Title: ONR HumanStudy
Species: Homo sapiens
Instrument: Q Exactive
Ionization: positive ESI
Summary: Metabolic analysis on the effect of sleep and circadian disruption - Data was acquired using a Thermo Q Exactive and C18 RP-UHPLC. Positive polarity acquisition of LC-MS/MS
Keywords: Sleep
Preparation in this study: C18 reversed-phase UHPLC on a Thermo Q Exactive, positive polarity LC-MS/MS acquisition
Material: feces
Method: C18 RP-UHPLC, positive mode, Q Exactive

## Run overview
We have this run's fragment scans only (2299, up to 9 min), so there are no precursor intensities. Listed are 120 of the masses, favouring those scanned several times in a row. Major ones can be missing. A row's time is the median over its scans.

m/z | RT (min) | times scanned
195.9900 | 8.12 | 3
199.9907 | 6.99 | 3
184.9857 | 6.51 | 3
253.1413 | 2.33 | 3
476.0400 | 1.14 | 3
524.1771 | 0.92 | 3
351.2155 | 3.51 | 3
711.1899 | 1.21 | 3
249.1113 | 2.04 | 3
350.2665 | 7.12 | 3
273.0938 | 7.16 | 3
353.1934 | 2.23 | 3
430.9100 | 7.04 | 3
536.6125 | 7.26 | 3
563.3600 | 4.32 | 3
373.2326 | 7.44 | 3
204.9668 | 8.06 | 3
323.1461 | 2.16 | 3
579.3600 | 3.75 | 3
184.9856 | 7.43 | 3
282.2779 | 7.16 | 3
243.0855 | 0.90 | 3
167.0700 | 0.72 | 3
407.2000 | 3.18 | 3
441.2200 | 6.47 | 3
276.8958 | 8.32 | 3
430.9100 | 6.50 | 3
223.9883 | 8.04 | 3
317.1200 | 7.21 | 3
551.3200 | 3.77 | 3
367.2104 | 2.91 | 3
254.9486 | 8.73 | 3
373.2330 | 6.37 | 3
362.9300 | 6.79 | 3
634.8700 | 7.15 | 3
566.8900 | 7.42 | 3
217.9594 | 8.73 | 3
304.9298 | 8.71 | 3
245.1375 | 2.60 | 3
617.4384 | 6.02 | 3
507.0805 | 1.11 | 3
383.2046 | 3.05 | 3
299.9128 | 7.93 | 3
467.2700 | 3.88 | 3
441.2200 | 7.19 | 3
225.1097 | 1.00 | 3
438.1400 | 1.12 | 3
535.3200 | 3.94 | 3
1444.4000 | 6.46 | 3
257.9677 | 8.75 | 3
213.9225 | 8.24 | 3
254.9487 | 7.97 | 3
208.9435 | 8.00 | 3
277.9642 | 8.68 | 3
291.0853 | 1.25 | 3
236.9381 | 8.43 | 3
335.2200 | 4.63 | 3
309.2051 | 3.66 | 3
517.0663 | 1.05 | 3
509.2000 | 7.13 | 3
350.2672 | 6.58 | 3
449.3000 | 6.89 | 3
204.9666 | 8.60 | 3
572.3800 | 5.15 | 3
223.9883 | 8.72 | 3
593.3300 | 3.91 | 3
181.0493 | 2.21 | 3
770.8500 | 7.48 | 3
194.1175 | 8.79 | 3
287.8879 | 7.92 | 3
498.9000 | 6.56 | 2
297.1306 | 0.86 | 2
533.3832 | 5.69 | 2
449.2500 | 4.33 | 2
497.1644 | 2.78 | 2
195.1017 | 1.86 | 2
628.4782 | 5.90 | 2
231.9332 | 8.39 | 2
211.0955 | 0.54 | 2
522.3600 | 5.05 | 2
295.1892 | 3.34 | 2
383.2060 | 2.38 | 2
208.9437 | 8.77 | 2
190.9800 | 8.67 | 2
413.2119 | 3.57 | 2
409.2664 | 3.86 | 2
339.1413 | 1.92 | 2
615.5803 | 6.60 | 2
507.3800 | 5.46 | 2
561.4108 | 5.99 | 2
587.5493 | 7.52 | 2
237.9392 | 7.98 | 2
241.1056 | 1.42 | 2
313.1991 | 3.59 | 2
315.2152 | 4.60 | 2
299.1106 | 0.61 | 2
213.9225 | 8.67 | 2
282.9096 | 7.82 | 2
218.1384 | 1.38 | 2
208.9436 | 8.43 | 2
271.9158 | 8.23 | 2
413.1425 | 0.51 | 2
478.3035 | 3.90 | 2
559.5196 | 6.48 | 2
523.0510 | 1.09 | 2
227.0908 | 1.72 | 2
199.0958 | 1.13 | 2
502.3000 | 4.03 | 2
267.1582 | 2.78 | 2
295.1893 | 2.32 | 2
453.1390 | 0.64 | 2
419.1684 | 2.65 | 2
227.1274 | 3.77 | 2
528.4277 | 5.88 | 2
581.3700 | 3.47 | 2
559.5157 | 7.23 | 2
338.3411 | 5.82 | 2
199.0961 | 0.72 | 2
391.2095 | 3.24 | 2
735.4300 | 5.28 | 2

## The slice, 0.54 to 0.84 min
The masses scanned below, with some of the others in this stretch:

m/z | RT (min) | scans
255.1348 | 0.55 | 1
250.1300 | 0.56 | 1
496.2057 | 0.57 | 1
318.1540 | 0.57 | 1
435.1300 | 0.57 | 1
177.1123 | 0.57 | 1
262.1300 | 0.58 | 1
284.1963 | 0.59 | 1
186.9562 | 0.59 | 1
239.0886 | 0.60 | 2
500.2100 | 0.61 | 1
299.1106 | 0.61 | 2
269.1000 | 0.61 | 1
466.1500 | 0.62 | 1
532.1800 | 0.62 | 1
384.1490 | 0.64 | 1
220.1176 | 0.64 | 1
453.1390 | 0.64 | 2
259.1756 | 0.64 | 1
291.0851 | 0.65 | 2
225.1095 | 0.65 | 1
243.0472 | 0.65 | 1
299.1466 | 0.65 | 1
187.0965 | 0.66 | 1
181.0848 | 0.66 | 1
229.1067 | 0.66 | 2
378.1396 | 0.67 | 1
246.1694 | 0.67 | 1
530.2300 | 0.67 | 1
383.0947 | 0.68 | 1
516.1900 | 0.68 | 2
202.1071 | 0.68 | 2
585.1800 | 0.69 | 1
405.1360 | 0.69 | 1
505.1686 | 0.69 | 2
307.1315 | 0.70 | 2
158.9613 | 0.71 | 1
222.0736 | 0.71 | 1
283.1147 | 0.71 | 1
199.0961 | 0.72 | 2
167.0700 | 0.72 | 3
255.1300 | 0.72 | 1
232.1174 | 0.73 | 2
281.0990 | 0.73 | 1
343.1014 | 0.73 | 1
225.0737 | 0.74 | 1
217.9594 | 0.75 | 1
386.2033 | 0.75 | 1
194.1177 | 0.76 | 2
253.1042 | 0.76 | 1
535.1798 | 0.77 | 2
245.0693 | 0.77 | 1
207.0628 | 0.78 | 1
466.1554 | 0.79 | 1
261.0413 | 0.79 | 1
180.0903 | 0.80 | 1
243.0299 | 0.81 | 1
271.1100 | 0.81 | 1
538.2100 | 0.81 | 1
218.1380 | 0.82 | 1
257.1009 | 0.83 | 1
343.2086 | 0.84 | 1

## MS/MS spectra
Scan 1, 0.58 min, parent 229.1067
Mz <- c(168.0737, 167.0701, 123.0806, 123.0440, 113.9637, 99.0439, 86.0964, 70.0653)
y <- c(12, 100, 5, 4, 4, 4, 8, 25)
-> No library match. No formula scored well. Fragments with one fitting formula: 86.0964 C5H12N+, 70.0653 C4H8N+.

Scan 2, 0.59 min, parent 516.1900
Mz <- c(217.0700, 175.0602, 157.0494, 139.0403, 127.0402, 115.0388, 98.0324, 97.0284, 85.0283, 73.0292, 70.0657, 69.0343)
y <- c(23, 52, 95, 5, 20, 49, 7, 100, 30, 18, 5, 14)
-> C19H34NO15+; most likely C19H30O15 as [M+NH4]+. No structure assigned. Estimated probability 0.98.
Fragment ions:
  69.0343 C4H5O+
  73.0292 C3H5O2+
  85.0283 C4H5O2+
  97.0284 C5H5O2+
  115.0388 C5H7O3+
  157.0494 C7H9O4+
  175.0602 C7H11O5+
  217.0700 C9H13O6+

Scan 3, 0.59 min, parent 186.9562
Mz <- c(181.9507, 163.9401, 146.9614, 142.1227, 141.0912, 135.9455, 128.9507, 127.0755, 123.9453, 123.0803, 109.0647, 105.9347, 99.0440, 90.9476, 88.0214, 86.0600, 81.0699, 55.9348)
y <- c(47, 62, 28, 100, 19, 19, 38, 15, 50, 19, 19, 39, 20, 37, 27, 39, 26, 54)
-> Reads as inorganic or metal-containing ion. Estimated probability 0.80.

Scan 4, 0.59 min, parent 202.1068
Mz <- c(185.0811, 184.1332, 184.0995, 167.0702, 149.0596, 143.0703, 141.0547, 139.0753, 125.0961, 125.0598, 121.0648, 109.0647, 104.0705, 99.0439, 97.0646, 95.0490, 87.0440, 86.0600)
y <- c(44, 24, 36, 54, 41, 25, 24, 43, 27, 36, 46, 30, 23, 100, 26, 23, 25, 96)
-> Ion formula C9H16NO4+; adduct and structure open. Estimated probability 1.00.
Fragment ions:
  86.0600 C4H8NO+
  87.0440 C4H7O2+
  95.0490 C6H7O+
  97.0646 C6H9O+
  99.0439 C5H7O2+
  104.0705 C4H10NO2+ (C5H6O2 lost)
  109.0647 C7H9O+ (C2H7NO3 lost)
  121.0648 C8H9O+
  125.0598 C7H9O2+ (C2H7NO2 lost)
  139.0753 C8H11O2+ (CH5NO2 lost)
  141.0547 C7H9O3+ (C2H7NO lost)
  143.0703 C7H11O3+ (C2H5NO lost)
  149.0596 C9H9O2+ (2 H2O + NH3 lost)
  167.0702 C9H11O3+ (H2O + NH3 lost)
  185.0811 C9H13O4+ (NH3 lost)

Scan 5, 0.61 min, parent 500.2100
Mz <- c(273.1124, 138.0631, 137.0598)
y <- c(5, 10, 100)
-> C23H34NO11+; most likely C23H30O11 as [M+NH4]+. No structure assigned. Estimated probability 0.99.
Chance of each structure for C23H30O11 [M+NH4]+:
  0.12 Hovetrichoside A, COc1cc(C(CO)C(OC2OC(CO)C(O)C(O)C2O)c2ccc(O)c(OC)c2)ccc1O
  0.11 COc1cc(C(CO)C(O)c2ccc(OC3OC(CO)C(O)C(O)C3O)c(OC)c2)ccc1O
  0.77 not listed
Fragment ions:
  137.0598 C8H9O2+
  273.1124 C16H17O4+

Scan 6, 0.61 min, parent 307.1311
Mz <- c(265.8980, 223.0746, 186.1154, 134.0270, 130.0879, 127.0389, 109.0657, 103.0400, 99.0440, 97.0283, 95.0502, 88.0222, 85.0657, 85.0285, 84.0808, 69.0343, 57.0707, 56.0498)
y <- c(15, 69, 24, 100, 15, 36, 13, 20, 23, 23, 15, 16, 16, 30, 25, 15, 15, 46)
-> C12H23N2O5S+; most likely C12H22N2O5S as [M+H]+. No structure assigned. Estimated probability 0.99.
Chance of each structure for C12H22N2O5S [M+H]+:
  0.14 CCCCC(=O)NC(CCSCC(N)C(=O)O)C(=O)O
  0.86 not listed
Fragment ions:
  56.0498 C3H6N+
  57.0707 C4H9+
  69.0343 C4H5O+
  84.0808 C5H10N+
  85.0285 C4H5O2+
  85.0657 C5H9O+
  88.0222 C3H6NS+
  95.0502 C6H7O+
  97.0283 C5H5O2+
  99.0440 C5H7O2+
  103.0400 C4H7O3+
  109.0657 C7H9O+
  127.0389 C6H7O3+
  134.0270 C4H8NO2S+
  223.0746 C7H15N2O4S+ (C5H8O lost)

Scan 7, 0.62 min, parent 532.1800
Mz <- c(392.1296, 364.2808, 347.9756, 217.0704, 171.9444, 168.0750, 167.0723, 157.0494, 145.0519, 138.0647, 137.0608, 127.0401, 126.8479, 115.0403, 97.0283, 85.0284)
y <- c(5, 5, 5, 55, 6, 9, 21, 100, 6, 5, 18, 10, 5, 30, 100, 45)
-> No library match. No formula scored well. Fragments with one fitting formula: 137.0608 C8H9O2+, 85.0284 C4H5O2+.

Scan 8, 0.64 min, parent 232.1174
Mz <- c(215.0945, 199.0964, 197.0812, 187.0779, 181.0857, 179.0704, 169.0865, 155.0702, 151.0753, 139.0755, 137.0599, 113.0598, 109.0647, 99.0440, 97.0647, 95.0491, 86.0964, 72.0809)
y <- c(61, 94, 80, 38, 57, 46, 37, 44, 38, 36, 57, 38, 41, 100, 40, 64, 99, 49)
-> Ion formula C10H18NO5+; adduct and structure open. Estimated probability 0.98.
Fragment ions:
  95.0491 C6H7O+
  97.0647 C6H9O+
  99.0440 C5H7O2+
  109.0647 C7H9O+
  113.0598 C6H9O2+
  137.0599 C8H9O2+
  139.0755 C8H11O2+ (C2H7NO3 lost)
  151.0753 C9H11O2+
  155.0702 C8H11O3+ (C2H7NO2 lost)
  169.0865 C9H13O3+ (CH5NO2 lost)
  179.0704 C10H11O3+ (2 H2O + NH3 lost)
  197.0812 C10H13O4+ (H2O + NH3 lost)

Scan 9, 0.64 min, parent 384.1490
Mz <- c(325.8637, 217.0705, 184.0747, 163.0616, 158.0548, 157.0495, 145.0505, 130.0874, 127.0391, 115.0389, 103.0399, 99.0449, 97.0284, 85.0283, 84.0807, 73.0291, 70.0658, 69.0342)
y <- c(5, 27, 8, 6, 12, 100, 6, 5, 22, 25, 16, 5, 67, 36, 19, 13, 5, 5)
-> C14H26NO11+; most likely C14H22O11 as [M+NH4]+. No structure assigned. Estimated probability 0.96. Likely class: Organooxygen compounds.
Fragment ions:
  69.0342 C4H5O+
  73.0291 C3H5O2+
  85.0283 C4H5O2+
  97.0284 C5H5O2+
  99.0449 C5H7O2+
  103.0399 C4H7O3+
  115.0389 C5H7O3+
  127.0391 C6H7O3+
  145.0505 C6H9O4+
  157.0495 C7H9O4+
  184.0747 C12H10NO+
  217.0705 C9H13O6+

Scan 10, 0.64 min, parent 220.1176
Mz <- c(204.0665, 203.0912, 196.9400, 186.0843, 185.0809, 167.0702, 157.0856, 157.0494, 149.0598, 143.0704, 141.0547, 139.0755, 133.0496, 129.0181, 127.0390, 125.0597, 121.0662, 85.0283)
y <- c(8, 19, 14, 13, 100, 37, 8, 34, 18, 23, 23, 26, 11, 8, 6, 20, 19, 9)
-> C9H18NO5+; most likely C9H14O5 as [M+NH4]+. No structure assigned. Estimated probability 0.96.
Fragment ions:
  85.0283 C4H5O2+
  125.0597 C7H9O2+
  127.0390 C6H7O3+
  133.0496 C5H9O4+ (C4H9NO lost)
  139.0755 C8H11O2+
  141.0547 C7H9O3+
  143.0704 C7H11O3+ (C2H7NO2 lost)
  149.0598 C9H9O2+
  157.0494 C7H9O4+
  157.0856 C8H13O3+ (CH5NO2 lost)
  167.0702 C9H11O3+ (2 H2O + NH3 lost)
  185.0809 C9H13O4+ (H2O + NH3 lost)
  203.0912 C9H15O5+ (NH3 lost)

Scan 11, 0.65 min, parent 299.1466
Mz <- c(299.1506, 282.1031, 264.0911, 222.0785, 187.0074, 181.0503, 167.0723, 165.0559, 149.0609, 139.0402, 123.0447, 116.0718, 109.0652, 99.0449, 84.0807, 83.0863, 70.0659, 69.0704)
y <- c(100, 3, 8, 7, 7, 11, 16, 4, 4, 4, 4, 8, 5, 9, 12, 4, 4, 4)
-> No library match. No formula scored well. Fragments with one fitting formula: 99.0449 C5H7O2+, 84.0807 C5H10N+, 83.0863 C6H11+, 70.0659 C4H8N+, 69.0704 C5H9+.

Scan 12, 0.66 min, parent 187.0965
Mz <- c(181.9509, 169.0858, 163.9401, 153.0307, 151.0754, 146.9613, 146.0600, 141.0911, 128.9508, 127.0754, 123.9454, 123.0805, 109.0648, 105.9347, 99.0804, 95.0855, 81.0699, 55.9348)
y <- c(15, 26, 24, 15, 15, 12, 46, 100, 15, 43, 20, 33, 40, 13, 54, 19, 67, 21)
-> C9H15O4+; most likely C9H14O4 as [M+H]+. No structure assigned. Estimated probability 0.90.
Fragment ions:
  81.0699 C6H9+
  95.0855 C7H11+ (C2H4O4 lost)
  99.0804 C6H11O+ (C3H4O3 lost)
  109.0648 C7H9O+ (C2H6O3 lost)
  127.0754 C7H11O2+ (C2H4O2 lost)
  141.0911 C8H13O2+ (CH2O2 lost)
  151.0754 C9H11O2+ (2 H2O lost)
  169.0858 C9H13O3+ (H2O lost)

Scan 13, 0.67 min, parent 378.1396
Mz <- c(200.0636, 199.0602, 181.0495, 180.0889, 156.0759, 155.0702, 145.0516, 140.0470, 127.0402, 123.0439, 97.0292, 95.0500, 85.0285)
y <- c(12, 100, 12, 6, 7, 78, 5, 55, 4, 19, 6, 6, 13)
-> Glucosyringic acid, COc1cc(C(=O)O)cc(OC)c1OC1OC(CO)C(O)C(O)C1O or a close isomer (C15H20O10, [M+NH4]+). Estimated probability 0.94. Likely class: Tannins.
Chance of each structure for C15H20O10 [M+NH4]+:
  0.40 Glucosyringic acid, COc1cc(C(=O)O)cc(OC)c1OC1OC(CO)C(O)C(O)C1O
  0.12 Benzoic acid + 1O, 2MeO, O-Hex, COc1cc(C(=O)OC2OC(CO)C(O)C(O)C2O)cc(OC)c1O
  0.48 not listed
Fragment ions:
  85.0285 C4H5O2+
  95.0500 C6H7O+
  97.0292 C5H5O2+
  123.0439 C7H7O2+
  140.0470 C7H8O3+•
  155.0702 C8H11O3+
  181.0495 C9H9O4+
  199.0602 C9H11O5+

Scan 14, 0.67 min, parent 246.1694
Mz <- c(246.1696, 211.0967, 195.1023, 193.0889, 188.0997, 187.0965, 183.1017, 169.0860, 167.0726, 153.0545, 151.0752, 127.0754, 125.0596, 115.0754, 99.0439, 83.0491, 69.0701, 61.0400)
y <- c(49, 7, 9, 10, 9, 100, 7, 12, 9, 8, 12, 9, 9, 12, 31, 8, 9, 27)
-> Ion formula probably C12H24NO4+. A better scan would help confirm this. Estimated probability 0.81.
Fragment ions:
  69.0701 C5H9+
  83.0491 C5H7O+
  99.0439 C5H7O2+
  115.0754 C6H11O2+
  125.0596 C7H9O2+
  127.0754 C7H11O2+
  151.0752 C9H11O2+
  169.0860 C9H13O3+
  183.1017 C10H15O3+
  187.0965 C9H15O4+ (C3H9N lost)
  246.1696 precursor

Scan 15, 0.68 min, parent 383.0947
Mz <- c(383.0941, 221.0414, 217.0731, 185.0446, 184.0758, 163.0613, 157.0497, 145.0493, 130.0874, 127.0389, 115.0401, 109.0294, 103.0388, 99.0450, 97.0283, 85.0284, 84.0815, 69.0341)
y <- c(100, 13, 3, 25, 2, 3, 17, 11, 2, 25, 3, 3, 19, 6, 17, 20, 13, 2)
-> Elutes with scan 13, and the two masses fit one molecule, C15H20O10, as [M+NH4]+ there and [M+Na]+ here. Without that clue: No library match. No formula scored well. Neutral losses: C6H10O5 to 221.0414. Fragments with one fitting formula: 130.0874 C6H12NO2+, 109.0294 C6H5O2+, 103.0388 C4H7O3+, 99.0450 C5H7O2+, 85.0284 C4H5O2+, 84.0815 C5H10N+, 69.0341 C4H5O+.

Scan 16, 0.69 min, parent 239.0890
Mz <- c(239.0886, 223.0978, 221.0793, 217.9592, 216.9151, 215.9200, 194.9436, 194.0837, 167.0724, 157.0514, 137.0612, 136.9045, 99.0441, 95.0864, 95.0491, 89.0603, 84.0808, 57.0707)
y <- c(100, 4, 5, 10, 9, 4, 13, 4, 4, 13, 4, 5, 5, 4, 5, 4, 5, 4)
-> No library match. No formula scored well. Neutral losses: H2O to 221.0793. Fragments with one fitting formula: 95.0864 C7H11+, 89.0603 C4H9O2+, 84.0808 C5H10N+, 57.0707 C4H9+.

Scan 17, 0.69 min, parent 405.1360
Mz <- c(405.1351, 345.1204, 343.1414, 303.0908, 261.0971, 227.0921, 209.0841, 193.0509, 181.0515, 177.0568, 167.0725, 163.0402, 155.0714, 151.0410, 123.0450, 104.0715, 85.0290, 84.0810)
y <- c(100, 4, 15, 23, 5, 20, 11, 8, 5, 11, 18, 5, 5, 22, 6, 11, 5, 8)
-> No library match. No formula scored well. Fragments with one fitting formula: 123.0450 C7H7O2+, 104.0715 C4H10NO2+, 85.0290 C4H5O2+, 84.0810 C5H10N+.

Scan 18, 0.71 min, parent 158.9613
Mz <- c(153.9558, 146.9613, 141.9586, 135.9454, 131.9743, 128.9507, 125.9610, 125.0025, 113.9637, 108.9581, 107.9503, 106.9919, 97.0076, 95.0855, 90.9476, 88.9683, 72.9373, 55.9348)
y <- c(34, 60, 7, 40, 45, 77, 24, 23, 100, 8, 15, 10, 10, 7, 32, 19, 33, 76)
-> Reads as inorganic or metal-containing ion. Estimated probability 0.80.

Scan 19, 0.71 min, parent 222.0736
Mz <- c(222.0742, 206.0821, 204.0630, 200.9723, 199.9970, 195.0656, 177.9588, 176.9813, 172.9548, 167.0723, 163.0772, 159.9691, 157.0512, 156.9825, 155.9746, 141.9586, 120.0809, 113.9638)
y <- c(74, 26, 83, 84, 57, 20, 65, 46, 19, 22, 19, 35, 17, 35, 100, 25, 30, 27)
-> Ion formula probably C9H13NNaO4+. Much of the strong signal is not assigned to this ion.

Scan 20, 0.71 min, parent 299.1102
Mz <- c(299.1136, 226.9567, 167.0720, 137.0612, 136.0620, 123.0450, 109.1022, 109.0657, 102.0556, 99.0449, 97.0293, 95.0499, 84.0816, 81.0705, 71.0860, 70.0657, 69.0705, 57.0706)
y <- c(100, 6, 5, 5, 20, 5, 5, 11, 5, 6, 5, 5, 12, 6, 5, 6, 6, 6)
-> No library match. No formula scored well. Fragments with one fitting formula: 123.0450 C7H7O2+, 109.1022 C8H13+, 109.0657 C7H9O+, 102.0556 C4H8NO2+, 99.0449 C5H7O2+, 97.0293 C5H5O2+, 95.0499 C6H7O+, 84.0816 C5H10N+, 81.0705 C6H9+, 71.0860 C5H11+, 70.0657 C4H8N+, 69.0705 C5H9+, 57.0706 C4H9+.

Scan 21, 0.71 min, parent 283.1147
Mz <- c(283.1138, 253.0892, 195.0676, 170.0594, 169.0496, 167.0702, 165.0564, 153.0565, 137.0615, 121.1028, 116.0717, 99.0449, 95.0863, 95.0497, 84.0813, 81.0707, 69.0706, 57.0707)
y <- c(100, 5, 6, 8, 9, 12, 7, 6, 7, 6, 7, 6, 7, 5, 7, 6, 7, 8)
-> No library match. No formula scored well. Fragments with one fitting formula: 116.0717 C5H10NO2+, 99.0449 C5H7O2+, 95.0863 C7H11+, 95.0497 C6H7O+, 81.0707 C6H9+, 69.0706 C5H9+, 57.0707 C4H9+.

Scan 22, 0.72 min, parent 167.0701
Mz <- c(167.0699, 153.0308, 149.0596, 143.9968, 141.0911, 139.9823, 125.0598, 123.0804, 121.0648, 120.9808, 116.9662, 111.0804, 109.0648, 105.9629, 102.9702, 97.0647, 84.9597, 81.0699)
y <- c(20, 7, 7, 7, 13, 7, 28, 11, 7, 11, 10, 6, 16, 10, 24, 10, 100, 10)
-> Appears at about the same time as scan 10, and together they fit one molecule, C9H14O5, as [M+NH4]+ there and [M+H-2H2O]+ here. The ion is then C9H11O3+.

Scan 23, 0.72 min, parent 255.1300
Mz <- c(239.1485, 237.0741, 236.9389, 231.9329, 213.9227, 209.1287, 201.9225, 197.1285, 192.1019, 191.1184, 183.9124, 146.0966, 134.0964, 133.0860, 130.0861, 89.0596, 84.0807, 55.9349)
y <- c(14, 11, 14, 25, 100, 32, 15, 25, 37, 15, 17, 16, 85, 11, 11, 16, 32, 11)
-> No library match. No formula scored well. Fragments with one fitting formula: 89.0596 C4H9O2+, 84.0807 C5H10N+.

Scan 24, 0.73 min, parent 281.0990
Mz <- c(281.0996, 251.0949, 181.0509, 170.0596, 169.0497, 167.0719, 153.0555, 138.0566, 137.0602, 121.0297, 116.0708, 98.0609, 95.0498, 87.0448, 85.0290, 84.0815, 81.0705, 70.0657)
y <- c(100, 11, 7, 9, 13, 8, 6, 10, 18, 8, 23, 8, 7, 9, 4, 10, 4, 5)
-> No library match. No formula scored well. Fragments with one fitting formula: 116.0708 C5H10NO2+, 95.0498 C6H7O+, 87.0448 C4H7O2+, 85.0290 C4H5O2+, 81.0705 C6H9+, 70.0657 C4H8N+.

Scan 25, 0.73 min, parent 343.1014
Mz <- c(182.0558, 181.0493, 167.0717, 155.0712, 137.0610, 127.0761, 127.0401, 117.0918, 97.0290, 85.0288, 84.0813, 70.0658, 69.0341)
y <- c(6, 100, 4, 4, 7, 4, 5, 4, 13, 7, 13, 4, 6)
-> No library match. Formula candidates: C14H14F3N4O3+ 0.09. Neutral losses: C6H10O5 to 181.0493. Fragments with one fitting formula: 97.0290 C5H5O2+, 85.0288 C4H5O2+, 84.0813 C5H10N+, 69.0341 C4H5O+.

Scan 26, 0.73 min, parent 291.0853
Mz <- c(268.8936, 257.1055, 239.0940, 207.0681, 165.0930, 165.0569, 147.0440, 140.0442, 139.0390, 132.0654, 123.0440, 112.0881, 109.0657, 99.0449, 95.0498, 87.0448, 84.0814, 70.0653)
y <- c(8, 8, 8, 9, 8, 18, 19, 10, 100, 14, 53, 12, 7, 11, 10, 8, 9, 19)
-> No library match. No formula scored well. Fragments with one fitting formula: 132.0654 C5H10NO3+, 109.0657 C7H9O+, 99.0449 C5H7O2+, 95.0498 C6H7O+, 87.0448 C4H7O2+, 84.0814 C5H10N+, 70.0653 C4H8N+.

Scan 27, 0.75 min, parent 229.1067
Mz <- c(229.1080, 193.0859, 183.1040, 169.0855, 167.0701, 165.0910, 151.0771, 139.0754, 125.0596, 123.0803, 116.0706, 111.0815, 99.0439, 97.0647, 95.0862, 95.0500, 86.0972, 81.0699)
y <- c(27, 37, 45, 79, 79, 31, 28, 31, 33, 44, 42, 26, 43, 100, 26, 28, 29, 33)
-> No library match. No formula scored well. Neutral losses: 2 H2O to 193.0859, C2H4O2 to 169.0855, CH2O2 + H2O to 165.0910, C5H8O4 to 97.0647. Fragments with one fitting formula: 111.0815 C7H11O+, 95.0862 C7H11+, 95.0500 C6H7O+, 86.0972 C5H12N+, 81.0699 C6H9+.

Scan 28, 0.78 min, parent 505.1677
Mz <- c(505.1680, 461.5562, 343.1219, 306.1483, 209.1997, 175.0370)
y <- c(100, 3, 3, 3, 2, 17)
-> C23H30NaO11+; most likely C23H30O11 as [M+Na]+. No structure assigned. A better scan would help confirm this. Estimated probability 0.90.
Fragment ions:
  175.0370 C8H8NaO3+
  306.1483 C17H22O5+•
  343.1219 C12H23O11+
  505.1680 precursor

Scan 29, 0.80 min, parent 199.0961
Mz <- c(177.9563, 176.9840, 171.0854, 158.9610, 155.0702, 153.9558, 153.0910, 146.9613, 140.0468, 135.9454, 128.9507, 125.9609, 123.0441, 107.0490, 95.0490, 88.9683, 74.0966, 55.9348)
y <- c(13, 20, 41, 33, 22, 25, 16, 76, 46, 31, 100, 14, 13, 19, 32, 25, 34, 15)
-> Ion formula C10H15O4+; adduct and structure open. A better scan would help confirm this. Much of the strong signal is not assigned to this ion.

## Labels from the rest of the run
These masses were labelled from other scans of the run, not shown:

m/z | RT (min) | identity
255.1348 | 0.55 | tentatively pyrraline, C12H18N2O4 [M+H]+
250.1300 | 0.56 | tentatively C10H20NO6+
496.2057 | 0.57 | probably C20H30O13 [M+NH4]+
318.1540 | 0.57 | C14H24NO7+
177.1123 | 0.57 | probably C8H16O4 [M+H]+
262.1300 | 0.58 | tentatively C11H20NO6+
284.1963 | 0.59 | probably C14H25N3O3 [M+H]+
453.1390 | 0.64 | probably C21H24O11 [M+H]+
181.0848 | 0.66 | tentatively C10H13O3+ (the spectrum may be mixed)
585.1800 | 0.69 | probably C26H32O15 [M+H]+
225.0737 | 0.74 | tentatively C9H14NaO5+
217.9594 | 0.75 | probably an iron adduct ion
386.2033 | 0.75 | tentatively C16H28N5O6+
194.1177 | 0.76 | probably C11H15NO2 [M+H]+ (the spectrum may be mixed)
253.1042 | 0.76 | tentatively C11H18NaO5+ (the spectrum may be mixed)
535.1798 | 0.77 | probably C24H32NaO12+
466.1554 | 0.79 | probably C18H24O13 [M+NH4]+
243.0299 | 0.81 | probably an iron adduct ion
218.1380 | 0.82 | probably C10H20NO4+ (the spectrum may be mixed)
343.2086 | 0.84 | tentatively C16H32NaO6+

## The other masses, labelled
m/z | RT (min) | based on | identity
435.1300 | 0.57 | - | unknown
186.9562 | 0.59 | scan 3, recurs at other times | probably an inorganic or metal-containing ion (perhaps background, or a peak's tail)
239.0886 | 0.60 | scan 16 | unknown
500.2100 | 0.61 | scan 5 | probably C23H30O11 [M+NH4]+
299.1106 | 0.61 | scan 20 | unknown
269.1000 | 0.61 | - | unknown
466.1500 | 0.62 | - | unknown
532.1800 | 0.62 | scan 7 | unknown
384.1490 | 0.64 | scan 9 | probably C14H22O11 [M+NH4]+
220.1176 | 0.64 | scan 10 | probably C9H14O5 [M+NH4]+
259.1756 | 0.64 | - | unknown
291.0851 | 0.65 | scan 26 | unknown
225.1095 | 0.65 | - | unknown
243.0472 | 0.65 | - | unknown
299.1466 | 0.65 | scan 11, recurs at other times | unknown (perhaps background, or a peak's tail)
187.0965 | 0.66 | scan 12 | probably C9H14O4 [M+H]+
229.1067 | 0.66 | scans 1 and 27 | unknown
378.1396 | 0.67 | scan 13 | Glucosyringic acid or an isomer, C15H20O10 [M+NH4]+
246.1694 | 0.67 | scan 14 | tentatively C12H24NO4+
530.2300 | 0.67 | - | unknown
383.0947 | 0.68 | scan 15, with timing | probably [M+Na]+ of the molecule that gives 378.1396 (Glucosyringic acid or an isomer)
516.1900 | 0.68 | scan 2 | probably C19H30O15 [M+NH4]+
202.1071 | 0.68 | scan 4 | C9H16NO4+
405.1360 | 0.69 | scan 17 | unknown
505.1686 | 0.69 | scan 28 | probably C23H30O11 [M+Na]+
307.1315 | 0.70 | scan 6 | probably C12H22N2O5S [M+H]+
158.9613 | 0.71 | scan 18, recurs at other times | probably an inorganic or metal-containing ion (perhaps background, or a peak's tail)
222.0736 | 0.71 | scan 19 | tentatively C9H13NNaO4+ (the spectrum may be mixed)
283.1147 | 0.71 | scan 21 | unknown
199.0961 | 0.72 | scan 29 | probably C10H15O4+ (the spectrum may be mixed)
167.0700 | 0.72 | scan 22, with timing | probably [M+H-2H2O]+ of the molecule that gives 220.1176 (C9H14O5)
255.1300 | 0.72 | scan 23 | unknown
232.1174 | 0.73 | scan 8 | C10H18NO5+
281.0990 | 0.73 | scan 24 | unknown
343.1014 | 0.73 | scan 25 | unknown
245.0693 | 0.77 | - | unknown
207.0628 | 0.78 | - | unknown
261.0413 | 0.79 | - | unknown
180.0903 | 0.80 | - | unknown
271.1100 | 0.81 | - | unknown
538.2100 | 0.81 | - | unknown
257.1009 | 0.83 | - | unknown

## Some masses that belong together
- At 0.64 min, 2 masses probably come from one molecule, C9H14O5: 220.1176 [M+NH4]+ and 167.0700 [M+H-2H2O]+.
- At 0.67 min, 2 masses probably come from one molecule, Glucosyringic acid or an isomer (C15H20O10): 378.1396 [M+NH4]+ and 383.0947 [M+Na]+.